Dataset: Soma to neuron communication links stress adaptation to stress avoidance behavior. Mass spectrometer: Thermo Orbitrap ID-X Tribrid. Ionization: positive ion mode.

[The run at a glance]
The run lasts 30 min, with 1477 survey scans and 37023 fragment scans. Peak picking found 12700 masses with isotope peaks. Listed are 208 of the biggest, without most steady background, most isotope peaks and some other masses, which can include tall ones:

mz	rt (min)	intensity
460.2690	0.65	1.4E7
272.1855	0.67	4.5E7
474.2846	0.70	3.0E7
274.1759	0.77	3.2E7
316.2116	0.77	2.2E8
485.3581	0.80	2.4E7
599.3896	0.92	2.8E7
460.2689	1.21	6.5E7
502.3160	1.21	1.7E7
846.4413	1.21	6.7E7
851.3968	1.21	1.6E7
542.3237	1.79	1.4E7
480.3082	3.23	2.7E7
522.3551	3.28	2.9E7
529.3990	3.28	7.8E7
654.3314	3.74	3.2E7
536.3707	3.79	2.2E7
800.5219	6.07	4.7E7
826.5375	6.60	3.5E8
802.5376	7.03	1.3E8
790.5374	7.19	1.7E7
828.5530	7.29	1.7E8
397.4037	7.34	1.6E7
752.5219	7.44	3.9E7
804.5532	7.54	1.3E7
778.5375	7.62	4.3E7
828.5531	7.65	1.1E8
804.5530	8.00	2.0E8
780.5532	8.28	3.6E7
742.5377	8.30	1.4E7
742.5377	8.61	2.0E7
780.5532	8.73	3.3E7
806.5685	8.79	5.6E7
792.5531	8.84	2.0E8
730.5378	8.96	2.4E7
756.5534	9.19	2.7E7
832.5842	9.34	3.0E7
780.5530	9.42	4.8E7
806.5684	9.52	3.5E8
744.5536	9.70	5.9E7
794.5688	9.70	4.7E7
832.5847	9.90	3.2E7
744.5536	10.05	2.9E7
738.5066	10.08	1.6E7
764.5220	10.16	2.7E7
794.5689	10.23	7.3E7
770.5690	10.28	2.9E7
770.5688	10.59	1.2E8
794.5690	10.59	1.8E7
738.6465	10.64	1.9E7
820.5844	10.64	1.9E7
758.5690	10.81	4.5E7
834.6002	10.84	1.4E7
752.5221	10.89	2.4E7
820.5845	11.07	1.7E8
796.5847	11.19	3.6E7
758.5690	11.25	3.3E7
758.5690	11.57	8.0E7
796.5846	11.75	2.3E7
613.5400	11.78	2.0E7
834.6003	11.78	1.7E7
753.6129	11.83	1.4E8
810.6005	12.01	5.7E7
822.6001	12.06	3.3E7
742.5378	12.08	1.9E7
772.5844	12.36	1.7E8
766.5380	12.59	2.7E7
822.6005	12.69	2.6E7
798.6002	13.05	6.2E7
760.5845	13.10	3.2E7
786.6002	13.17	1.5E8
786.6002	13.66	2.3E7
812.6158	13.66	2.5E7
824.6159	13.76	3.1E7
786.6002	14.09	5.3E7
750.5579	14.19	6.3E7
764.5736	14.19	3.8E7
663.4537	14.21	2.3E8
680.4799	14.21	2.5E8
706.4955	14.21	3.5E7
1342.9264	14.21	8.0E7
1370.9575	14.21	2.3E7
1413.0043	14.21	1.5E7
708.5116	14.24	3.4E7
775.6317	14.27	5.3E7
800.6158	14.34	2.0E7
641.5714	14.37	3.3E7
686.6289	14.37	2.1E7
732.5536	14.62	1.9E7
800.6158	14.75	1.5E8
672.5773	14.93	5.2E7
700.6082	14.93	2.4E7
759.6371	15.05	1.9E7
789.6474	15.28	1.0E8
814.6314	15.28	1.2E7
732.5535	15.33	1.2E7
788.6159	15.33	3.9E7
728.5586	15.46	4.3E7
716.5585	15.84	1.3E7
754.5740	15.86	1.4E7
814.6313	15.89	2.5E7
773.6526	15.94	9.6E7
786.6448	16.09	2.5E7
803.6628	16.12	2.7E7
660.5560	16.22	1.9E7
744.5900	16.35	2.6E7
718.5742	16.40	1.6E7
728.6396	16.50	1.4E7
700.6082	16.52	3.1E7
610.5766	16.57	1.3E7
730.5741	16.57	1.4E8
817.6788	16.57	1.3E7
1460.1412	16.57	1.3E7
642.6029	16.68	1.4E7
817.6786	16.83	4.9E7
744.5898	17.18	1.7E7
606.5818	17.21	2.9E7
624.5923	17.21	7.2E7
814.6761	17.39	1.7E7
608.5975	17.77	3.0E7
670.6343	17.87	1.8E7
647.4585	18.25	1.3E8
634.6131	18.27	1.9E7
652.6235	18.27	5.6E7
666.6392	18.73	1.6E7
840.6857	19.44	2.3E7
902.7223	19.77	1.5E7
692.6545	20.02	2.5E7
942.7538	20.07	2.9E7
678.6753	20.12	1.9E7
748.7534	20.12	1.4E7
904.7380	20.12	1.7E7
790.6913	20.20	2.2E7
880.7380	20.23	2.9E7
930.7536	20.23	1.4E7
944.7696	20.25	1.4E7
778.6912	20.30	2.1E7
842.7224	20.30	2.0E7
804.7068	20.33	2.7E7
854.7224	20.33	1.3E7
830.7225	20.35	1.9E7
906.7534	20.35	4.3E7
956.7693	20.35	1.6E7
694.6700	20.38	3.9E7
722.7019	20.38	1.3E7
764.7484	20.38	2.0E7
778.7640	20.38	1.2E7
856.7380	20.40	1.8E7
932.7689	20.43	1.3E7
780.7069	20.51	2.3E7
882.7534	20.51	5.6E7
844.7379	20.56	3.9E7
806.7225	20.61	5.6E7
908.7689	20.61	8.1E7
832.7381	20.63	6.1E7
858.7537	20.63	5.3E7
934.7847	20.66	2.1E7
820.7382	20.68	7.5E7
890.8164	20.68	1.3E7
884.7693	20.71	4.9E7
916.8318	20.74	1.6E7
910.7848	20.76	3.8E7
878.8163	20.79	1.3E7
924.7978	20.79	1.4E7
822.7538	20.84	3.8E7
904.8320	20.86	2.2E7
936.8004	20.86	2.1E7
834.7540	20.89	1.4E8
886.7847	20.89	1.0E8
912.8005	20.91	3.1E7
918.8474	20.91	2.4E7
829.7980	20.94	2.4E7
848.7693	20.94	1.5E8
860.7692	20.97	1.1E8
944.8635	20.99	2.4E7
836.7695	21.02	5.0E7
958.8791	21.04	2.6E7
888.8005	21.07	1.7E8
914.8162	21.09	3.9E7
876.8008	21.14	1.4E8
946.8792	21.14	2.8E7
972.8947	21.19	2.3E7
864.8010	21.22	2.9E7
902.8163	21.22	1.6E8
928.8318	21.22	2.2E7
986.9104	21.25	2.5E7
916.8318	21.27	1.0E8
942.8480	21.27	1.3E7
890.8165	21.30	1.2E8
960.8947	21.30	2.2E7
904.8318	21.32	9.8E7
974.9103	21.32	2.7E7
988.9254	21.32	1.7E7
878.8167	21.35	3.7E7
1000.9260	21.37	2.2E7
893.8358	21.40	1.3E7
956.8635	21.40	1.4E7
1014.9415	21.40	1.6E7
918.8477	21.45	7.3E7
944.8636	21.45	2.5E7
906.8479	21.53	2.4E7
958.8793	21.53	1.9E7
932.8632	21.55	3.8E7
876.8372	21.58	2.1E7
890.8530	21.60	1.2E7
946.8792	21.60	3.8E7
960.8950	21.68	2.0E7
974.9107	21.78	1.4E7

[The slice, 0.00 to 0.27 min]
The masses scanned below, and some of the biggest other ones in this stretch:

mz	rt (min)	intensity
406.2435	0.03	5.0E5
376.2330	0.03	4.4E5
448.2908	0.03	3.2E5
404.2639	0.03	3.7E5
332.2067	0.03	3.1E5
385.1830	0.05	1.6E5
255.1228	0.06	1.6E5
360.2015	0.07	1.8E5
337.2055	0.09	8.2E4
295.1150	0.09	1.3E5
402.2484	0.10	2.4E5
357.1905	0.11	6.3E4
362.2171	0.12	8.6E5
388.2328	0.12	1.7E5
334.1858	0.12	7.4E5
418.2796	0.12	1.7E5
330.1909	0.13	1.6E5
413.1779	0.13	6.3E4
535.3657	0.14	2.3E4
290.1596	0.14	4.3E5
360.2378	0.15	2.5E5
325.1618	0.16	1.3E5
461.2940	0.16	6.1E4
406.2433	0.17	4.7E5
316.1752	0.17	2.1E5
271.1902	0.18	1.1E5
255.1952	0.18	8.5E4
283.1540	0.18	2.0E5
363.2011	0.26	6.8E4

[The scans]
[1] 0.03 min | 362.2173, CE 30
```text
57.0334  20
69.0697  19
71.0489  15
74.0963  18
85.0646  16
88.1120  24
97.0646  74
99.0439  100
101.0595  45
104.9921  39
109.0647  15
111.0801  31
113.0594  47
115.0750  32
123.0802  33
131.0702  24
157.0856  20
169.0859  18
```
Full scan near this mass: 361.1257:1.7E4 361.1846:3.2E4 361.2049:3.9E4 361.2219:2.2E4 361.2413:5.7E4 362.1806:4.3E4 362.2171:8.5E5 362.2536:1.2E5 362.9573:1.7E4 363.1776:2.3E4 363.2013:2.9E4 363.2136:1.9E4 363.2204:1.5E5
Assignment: Composition C17H32NO7+; not identified further. (p = 0.97).
Fragment ions: m/z 169.0859 C9H13O3+ | m/z 157.0856 C8H13O3+ | m/z 131.0702 C6H11O3+ | m/z 123.0802 C8H11O+ | m/z 115.0750 C6H11O2+ | m/z 113.0594 C6H9O2+ | m/z 111.0801 C7H11O+ | m/z 109.0647 C7H9O+ | m/z 101.0595 C5H9O2+ | m/z 99.0439 C5H7O2+ | m/z 97.0646 C6H9O+ | m/z 85.0646 C5H9O+ | m/z 71.0489 C4H7O+ | m/z 69.0697 C5H9+ | m/z 57.0334 C3H5O+

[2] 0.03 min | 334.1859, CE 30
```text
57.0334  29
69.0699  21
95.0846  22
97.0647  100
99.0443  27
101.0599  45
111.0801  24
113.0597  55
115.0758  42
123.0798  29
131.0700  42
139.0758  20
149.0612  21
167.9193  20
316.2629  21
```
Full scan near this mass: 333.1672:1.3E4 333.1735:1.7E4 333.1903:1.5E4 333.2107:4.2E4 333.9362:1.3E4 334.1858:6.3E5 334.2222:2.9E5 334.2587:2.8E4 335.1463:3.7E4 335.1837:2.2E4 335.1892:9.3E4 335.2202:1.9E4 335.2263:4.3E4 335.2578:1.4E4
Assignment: Likely formula C15H24O7 ([M+NH4]+, ion C15H28NO7+). (p = 0.77).
Fragment ions: m/z 139.0758 C8H11O2+ | m/z 131.0700 C6H11O3+ | m/z 123.0798 C8H11O+ | m/z 115.0758 C6H11O2+ | m/z 113.0597 C6H9O2+ | m/z 111.0801 C7H11O+ | m/z 101.0599 C5H9O2+ | m/z 99.0443 C5H7O2+ | m/z 97.0647 C6H9O+ | m/z 95.0846 C7H11+ | m/z 69.0699 C5H9+ | m/z 57.0334 C3H5O+

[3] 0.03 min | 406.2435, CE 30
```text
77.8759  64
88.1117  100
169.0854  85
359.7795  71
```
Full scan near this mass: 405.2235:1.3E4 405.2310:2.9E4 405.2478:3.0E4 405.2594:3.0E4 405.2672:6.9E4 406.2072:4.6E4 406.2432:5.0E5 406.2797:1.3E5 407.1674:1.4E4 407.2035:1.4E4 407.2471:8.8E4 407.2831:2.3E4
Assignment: Best ion formula, uncertain: C19H36NO8+. This scan alone may not settle the call. (p = 0.75).
Fragment ions: m/z 169.0854 C9H13O3+

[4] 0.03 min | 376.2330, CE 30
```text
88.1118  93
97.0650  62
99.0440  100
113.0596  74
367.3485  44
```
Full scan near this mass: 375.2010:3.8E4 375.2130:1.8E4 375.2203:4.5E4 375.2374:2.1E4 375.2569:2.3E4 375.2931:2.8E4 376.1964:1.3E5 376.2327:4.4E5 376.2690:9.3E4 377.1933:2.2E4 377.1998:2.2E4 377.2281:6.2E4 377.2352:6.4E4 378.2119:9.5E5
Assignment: Best ion formula, uncertain: C18H34NO7+. This scan alone may not settle the call. (p = 0.69).
Fragment ions: m/z 113.0596 C6H9O2+ | m/z 99.0440 C5H7O2+ | m/z 97.0650 C6H9O+ | m/z 88.1118 C5H14N+

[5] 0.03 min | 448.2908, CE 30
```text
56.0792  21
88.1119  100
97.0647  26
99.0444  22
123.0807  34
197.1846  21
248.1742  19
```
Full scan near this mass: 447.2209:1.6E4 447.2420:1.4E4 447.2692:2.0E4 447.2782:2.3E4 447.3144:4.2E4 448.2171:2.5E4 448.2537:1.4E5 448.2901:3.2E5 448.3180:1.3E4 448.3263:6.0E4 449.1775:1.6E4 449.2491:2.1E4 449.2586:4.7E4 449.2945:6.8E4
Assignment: Best ion formula, uncertain: C22H42NO8+. (p = 0.51).
Fragment ions: m/z 123.0807 C8H11O+ | m/z 99.0444 C5H7O2+ | m/z 97.0647 C6H9O+ | m/z 88.1119 C5H14N+

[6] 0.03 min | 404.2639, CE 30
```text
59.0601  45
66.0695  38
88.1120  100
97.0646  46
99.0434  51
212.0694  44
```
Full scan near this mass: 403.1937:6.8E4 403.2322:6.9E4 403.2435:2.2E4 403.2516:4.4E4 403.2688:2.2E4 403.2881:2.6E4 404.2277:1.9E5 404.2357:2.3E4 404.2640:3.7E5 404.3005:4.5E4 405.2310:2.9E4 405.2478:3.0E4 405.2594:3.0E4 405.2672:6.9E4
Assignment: Best ion formula, uncertain: C20H38NO7+. This scan alone may not settle the call. (p = 0.81).
Fragment ions: m/z 99.0434 C5H7O2+ | m/z 97.0646 C6H9O+ | m/z 88.1120 C5H14N+

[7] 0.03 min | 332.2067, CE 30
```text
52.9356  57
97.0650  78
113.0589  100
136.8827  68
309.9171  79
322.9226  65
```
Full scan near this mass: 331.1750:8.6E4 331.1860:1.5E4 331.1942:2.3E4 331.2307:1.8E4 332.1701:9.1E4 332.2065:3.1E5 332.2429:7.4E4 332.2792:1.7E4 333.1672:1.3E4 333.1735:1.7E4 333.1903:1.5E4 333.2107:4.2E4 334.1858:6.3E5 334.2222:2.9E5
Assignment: Best ion formula, uncertain: C16H30NO6+. This scan alone may not settle the call. Some main peaks are unassigned, so the spectrum may be mixed.

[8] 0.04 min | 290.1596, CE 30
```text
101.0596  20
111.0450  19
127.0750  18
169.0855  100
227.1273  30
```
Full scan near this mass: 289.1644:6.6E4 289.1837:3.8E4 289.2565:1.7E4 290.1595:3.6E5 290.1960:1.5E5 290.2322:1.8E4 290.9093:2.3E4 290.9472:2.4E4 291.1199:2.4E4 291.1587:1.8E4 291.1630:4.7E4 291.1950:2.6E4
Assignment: Best ion formula, uncertain: C13H24NO6+. (p = 0.87).
Fragment ions: m/z 227.1273 C12H19O4+ (CH5NO2 lost) | m/z 169.0855 C9H13O3+ | m/z 127.0750 C7H11O2+ | m/z 101.0596 C5H9O2+

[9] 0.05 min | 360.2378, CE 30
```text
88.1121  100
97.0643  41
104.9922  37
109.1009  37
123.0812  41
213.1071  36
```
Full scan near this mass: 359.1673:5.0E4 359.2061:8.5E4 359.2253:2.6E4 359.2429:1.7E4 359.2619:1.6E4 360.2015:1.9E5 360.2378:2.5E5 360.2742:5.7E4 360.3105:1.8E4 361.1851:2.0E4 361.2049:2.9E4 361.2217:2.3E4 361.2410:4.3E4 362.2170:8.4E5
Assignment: Best ion formula, uncertain: C18H34NO6+. This scan alone may not settle the call. (p = 0.88) The spectrum may be mixed.
Fragment ions: m/z 123.0812 C8H11O+ | m/z 109.1009 C8H13+ | m/z 97.0643 C6H9O+ | m/z 88.1121 C5H14N+

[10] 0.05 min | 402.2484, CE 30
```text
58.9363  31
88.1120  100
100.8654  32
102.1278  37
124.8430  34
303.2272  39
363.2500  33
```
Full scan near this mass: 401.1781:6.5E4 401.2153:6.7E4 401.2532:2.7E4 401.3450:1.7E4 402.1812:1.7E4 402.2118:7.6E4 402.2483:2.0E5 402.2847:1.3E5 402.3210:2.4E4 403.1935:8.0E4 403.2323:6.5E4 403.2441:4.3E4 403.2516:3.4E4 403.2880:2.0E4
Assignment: Best ion formula, uncertain: C20H36NO7+. Another ion of the same compound would help confirm this. The spectrum may be mixed.

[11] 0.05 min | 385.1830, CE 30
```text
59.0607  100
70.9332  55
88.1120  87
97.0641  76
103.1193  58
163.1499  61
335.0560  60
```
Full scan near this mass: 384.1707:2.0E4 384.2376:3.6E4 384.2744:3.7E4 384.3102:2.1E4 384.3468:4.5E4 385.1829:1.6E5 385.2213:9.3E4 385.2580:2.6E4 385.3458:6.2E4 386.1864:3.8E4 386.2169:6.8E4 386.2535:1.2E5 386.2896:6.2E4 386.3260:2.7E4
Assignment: Composition C17H30NaO8+; not identified further. Another ion of the same compound would help confirm this. Some main peaks are unassigned, so the spectrum may be mixed. The spectrum may be mixed.

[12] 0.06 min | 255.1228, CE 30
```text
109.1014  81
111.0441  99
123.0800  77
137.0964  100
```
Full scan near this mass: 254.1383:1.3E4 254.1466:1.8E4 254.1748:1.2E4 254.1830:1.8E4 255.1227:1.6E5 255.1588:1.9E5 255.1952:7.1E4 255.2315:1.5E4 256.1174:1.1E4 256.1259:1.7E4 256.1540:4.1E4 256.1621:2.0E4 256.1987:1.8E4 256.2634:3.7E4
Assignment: Best ion formula, uncertain: C13H19O5+. (p = 0.54) The spectrum may be mixed.
Ranked candidates for C13H18O5 [M+H]+: 0.18 COCOC(=O)C1C(C)C=CC2COC(=O)C21C | 0.04 COC(=O)C(C(=O)OC)C1(C)CC(=O)C(C)=C1C | 0.78 not listed
Fragment ions: m/z 137.0964 C9H13O+ | m/z 123.0800 C8H11O+ | m/z 111.0441 C6H7O2+ | m/z 109.1014 C8H13+

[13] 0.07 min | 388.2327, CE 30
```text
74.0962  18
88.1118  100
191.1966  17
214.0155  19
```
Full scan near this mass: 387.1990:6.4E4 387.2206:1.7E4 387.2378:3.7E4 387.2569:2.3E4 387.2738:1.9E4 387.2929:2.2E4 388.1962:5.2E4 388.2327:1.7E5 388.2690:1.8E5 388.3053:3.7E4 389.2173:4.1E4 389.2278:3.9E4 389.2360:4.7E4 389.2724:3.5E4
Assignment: Best ion formula, uncertain: C19H34NO7+. Another ion of the same compound would help confirm this. (p = 0.71) The spectrum may be mixed.
Fragment ions: m/z 88.1118 C5H14N+ | m/z 74.0962 C4H12N+

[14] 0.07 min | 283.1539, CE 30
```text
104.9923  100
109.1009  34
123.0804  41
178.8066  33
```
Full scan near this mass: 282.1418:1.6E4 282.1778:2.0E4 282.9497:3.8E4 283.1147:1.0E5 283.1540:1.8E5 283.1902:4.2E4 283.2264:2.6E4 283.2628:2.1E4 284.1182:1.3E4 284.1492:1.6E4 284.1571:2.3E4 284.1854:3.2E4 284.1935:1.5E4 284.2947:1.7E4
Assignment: Best ion formula, uncertain: C15H23O5+. Another ion of the same compound would help confirm this. Some main peaks are unassigned, so the spectrum may be mixed. The spectrum may be mixed.

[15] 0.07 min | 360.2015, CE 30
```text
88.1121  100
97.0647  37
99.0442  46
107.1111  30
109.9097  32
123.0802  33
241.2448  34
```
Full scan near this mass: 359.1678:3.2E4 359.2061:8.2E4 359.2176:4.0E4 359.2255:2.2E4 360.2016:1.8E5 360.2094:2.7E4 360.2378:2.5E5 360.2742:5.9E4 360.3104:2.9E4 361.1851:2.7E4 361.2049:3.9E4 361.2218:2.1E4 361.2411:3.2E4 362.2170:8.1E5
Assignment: Best ion formula, uncertain: C17H30NO7+. This scan alone may not settle the call. (p = 0.72) The spectrum may be mixed.
Fragment ions: m/z 123.0802 C8H11O+ | m/z 99.0442 C5H7O2+ | m/z 97.0647 C6H9O+ | m/z 88.1121 C5H14N+

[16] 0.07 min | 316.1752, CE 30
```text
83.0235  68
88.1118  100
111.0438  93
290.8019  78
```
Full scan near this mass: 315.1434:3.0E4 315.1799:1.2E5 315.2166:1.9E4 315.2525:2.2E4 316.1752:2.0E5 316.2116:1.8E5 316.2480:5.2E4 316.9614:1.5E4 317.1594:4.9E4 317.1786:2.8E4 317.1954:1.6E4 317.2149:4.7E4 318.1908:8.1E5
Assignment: Composition C15H26NO6+; not identified further. This scan alone may not settle the call. (p = 0.98) The spectrum may be mixed.
Fragment ions: m/z 111.0438 C6H7O2+

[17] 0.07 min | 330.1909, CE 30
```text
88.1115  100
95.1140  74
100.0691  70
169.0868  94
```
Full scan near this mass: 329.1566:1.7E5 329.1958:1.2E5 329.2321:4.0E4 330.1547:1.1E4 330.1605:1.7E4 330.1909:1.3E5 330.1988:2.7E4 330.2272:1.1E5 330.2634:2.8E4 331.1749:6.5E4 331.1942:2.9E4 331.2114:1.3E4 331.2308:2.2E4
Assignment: Best ion formula, uncertain: C16H28NO6+. The spectrum may be mixed.

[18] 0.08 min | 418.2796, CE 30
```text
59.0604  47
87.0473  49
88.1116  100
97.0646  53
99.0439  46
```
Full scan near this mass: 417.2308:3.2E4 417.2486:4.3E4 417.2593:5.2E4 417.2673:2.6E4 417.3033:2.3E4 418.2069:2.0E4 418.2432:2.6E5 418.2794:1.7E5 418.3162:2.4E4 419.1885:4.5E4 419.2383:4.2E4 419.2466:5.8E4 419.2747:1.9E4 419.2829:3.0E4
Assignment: Best ion formula, uncertain: C21H40NO7+. This scan alone may not settle the call. (p = 0.89) The spectrum may be mixed.
Fragment ions: m/z 99.0439 C5H7O2+ | m/z 97.0646 C6H9O+ | m/z 88.1116 C5H14N+

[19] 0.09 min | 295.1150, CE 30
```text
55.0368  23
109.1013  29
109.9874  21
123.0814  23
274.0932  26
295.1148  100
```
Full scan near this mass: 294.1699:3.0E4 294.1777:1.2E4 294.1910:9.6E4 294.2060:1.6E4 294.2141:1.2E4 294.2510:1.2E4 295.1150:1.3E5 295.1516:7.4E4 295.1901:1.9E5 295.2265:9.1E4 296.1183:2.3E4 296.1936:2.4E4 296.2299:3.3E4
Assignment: Composition C13H20NaO6+; not identified further. Another ion of the same compound would help confirm this. The spectrum may be mixed.

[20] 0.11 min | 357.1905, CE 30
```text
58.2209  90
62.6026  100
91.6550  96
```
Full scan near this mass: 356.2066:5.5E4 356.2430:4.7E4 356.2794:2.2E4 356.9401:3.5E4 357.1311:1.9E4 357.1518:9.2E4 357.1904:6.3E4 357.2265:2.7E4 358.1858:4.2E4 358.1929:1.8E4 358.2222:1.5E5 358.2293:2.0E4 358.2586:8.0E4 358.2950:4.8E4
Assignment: Best ion formula, uncertain: C18H29O7+. Another ion of the same compound would help confirm this. Some main peaks are unassigned, so the spectrum may be mixed. The spectrum may be mixed.

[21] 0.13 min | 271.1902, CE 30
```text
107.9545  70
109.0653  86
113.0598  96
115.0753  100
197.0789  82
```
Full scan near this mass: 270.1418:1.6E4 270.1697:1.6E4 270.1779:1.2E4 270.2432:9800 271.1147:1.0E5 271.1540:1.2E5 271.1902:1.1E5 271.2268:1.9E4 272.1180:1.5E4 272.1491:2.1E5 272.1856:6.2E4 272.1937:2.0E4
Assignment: Composition C15H27O4+; not identified further. (p = 0.97).
Fragment ions: m/z 115.0753 C6H11O2+ | m/z 113.0598 C6H9O2+ | m/z 109.0653 C7H9O+

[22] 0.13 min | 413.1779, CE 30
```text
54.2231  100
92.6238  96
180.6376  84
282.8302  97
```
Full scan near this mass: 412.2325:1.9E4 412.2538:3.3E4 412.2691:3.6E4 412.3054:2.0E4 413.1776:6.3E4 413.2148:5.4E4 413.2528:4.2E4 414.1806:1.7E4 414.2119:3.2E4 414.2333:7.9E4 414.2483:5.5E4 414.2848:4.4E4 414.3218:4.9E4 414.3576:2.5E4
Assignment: Best ion formula, uncertain: C18H30NaO9+. Another ion of the same compound would help confirm this. Some main peaks are unassigned, so the spectrum may be mixed. The spectrum may be mixed.

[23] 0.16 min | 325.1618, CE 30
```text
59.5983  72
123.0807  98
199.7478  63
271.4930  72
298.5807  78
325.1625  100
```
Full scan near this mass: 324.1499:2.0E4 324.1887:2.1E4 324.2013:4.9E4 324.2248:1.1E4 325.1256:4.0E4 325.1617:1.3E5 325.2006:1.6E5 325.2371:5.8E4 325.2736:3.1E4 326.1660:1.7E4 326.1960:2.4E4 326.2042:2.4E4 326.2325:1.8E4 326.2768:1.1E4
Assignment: Best ion formula, uncertain: C15H26NaO6+. Another ion of the same compound would help confirm this. Some main peaks are unassigned, so the spectrum may be mixed. The spectrum may be mixed.

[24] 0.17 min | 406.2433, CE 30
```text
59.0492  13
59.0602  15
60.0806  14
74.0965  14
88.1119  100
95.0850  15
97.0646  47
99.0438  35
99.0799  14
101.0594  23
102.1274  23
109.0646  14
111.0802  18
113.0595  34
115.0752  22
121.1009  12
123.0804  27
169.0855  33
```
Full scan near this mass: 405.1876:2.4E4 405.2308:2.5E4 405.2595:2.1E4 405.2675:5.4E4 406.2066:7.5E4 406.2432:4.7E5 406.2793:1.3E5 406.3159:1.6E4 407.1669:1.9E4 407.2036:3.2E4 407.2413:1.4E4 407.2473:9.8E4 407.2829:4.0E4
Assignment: Best ion formula, uncertain: C19H36NO8+. (p = 0.76).
Fragment ions: m/z 169.0855 C9H13O3+ | m/z 123.0804 C8H11O+ | m/z 121.1009 C9H13+ | m/z 115.0752 C6H11O2+ | m/z 113.0595 C6H9O2+ | m/z 111.0802 C7H11O+ | m/z 109.0646 C7H9O+ | m/z 101.0594 C5H9O2+ | m/z 99.0799 C6H11O+ | m/z 99.0438 C5H7O2+ | m/z 97.0646 C6H9O+ | m/z 95.0850 C7H11+ | m/z 59.0492 C3H7O+

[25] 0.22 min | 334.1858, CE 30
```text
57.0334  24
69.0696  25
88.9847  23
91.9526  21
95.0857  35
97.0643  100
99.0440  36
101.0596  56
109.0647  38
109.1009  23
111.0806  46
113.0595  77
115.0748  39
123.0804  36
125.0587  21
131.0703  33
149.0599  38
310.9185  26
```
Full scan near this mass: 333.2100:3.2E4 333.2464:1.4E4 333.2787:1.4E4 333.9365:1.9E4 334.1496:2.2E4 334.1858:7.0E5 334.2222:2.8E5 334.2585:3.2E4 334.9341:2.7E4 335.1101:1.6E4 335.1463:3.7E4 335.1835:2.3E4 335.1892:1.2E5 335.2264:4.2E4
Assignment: Composition C15H28NO7+; not identified further. (p = 0.97).
Fragment ions: m/z 149.0599 C9H9O2+ | m/z 131.0703 C6H11O3+ | m/z 125.0587 C7H9O2+ | m/z 123.0804 C8H11O+ | m/z 115.0748 C6H11O2+ | m/z 113.0595 C6H9O2+ | m/z 111.0806 C7H11O+ | m/z 109.1009 C8H13+ | m/z 109.0647 C7H9O+ | m/z 101.0596 C5H9O2+ | m/z 99.0440 C5H7O2+ | m/z 97.0643 C6H9O+ | m/z 95.0857 C7H11+ | m/z 69.0696 C5H9+ | m/z 57.0334 C3H5O+

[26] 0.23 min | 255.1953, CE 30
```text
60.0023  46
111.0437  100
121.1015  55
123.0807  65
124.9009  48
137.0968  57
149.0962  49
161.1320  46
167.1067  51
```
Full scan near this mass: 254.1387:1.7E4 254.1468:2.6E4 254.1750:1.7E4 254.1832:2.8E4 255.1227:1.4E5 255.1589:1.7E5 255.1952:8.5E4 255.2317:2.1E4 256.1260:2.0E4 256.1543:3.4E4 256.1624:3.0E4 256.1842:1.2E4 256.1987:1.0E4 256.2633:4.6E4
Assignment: Composition C15H27O3+; not identified further. (p = 0.91).
Ranked candidates for C15H26O3 [M+H]+: 0.08 Trichodone A, CC1=CC(=O)C(C(C)CCC(O)C(C)(C)O)CC1 | 0.06 CC1C(=O)CCC2(C)CCC(C(C)(C)O)CC12O | 0.04 Hypocoprin C, CC1=CCC(O)C(C)(O)C2CC2C(C)(C)CC1O | 0.82 not listed
Fragment ions: m/z 167.1067 C10H15O2+ (C5H12O lost) | m/z 161.1320 C12H17+ | m/z 123.0807 C8H11O+ | m/z 121.1015 C9H13+ | m/z 111.0437 C6H7O2+

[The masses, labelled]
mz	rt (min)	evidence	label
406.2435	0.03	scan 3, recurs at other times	tentatively C19H36NO8+ (perhaps background, or a peak's tail)
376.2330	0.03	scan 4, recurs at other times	tentatively C18H34NO7+ (perhaps background, or a peak's tail)
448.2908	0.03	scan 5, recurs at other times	tentatively C22H42NO8+ (perhaps background, or a peak's tail)
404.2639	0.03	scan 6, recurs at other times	tentatively C20H38NO7+ (perhaps background, or a peak's tail)
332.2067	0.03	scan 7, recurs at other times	tentatively C16H30NO6+ (the spectrum may be mixed) (perhaps background, or a peak's tail)
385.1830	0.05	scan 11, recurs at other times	probably C17H30NaO8+ (the spectrum may be mixed) (perhaps background, or a peak's tail)
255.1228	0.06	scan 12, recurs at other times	tentatively C13H19O5+ (the spectrum may be mixed) (perhaps background, or a peak's tail)
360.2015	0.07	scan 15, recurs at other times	tentatively C17H30NO7+ (the spectrum may be mixed) (perhaps background, or a peak's tail)
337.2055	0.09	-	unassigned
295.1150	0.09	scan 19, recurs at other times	probably C13H20NaO6+ (the spectrum may be mixed) (perhaps background, or a peak's tail)
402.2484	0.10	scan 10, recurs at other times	tentatively C20H36NO7+ (the spectrum may be mixed) (perhaps background, or a peak's tail)
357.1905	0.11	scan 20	tentatively C18H29O7+ (the spectrum may be mixed)
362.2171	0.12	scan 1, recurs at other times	C17H32NO7+ (perhaps background, or a peak's tail)
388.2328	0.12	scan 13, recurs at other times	tentatively C19H34NO7+ (the spectrum may be mixed) (perhaps background, or a peak's tail)
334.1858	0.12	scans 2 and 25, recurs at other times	probably C15H24O7 [M+NH4]+ (perhaps background, or a peak's tail)
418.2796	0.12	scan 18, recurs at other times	tentatively C21H40NO7+ (the spectrum may be mixed) (perhaps background, or a peak's tail)
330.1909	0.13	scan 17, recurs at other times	tentatively C16H28NO6+ (the spectrum may be mixed) (perhaps background, or a peak's tail)
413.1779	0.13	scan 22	tentatively C18H30NaO9+ (the spectrum may be mixed)
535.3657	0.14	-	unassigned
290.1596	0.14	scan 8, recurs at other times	tentatively C13H24NO6+ (perhaps background, or a peak's tail)
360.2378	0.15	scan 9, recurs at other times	tentatively C18H34NO6+ (the spectrum may be mixed) (perhaps background, or a peak's tail)
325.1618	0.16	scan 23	tentatively C15H26NaO6+ (the spectrum may be mixed)
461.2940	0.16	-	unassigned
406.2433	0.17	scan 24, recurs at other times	tentatively C19H36NO8+ (perhaps background, or a peak's tail)
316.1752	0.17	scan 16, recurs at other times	probably C15H26NO6+ (the spectrum may be mixed) (perhaps background, or a peak's tail)
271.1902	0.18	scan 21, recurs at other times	C15H27O4+ (perhaps background, or a peak's tail)
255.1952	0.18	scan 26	C15H27O3+
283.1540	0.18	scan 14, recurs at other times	tentatively C15H23O5+ (the spectrum may be mixed) (perhaps background, or a peak's tail)
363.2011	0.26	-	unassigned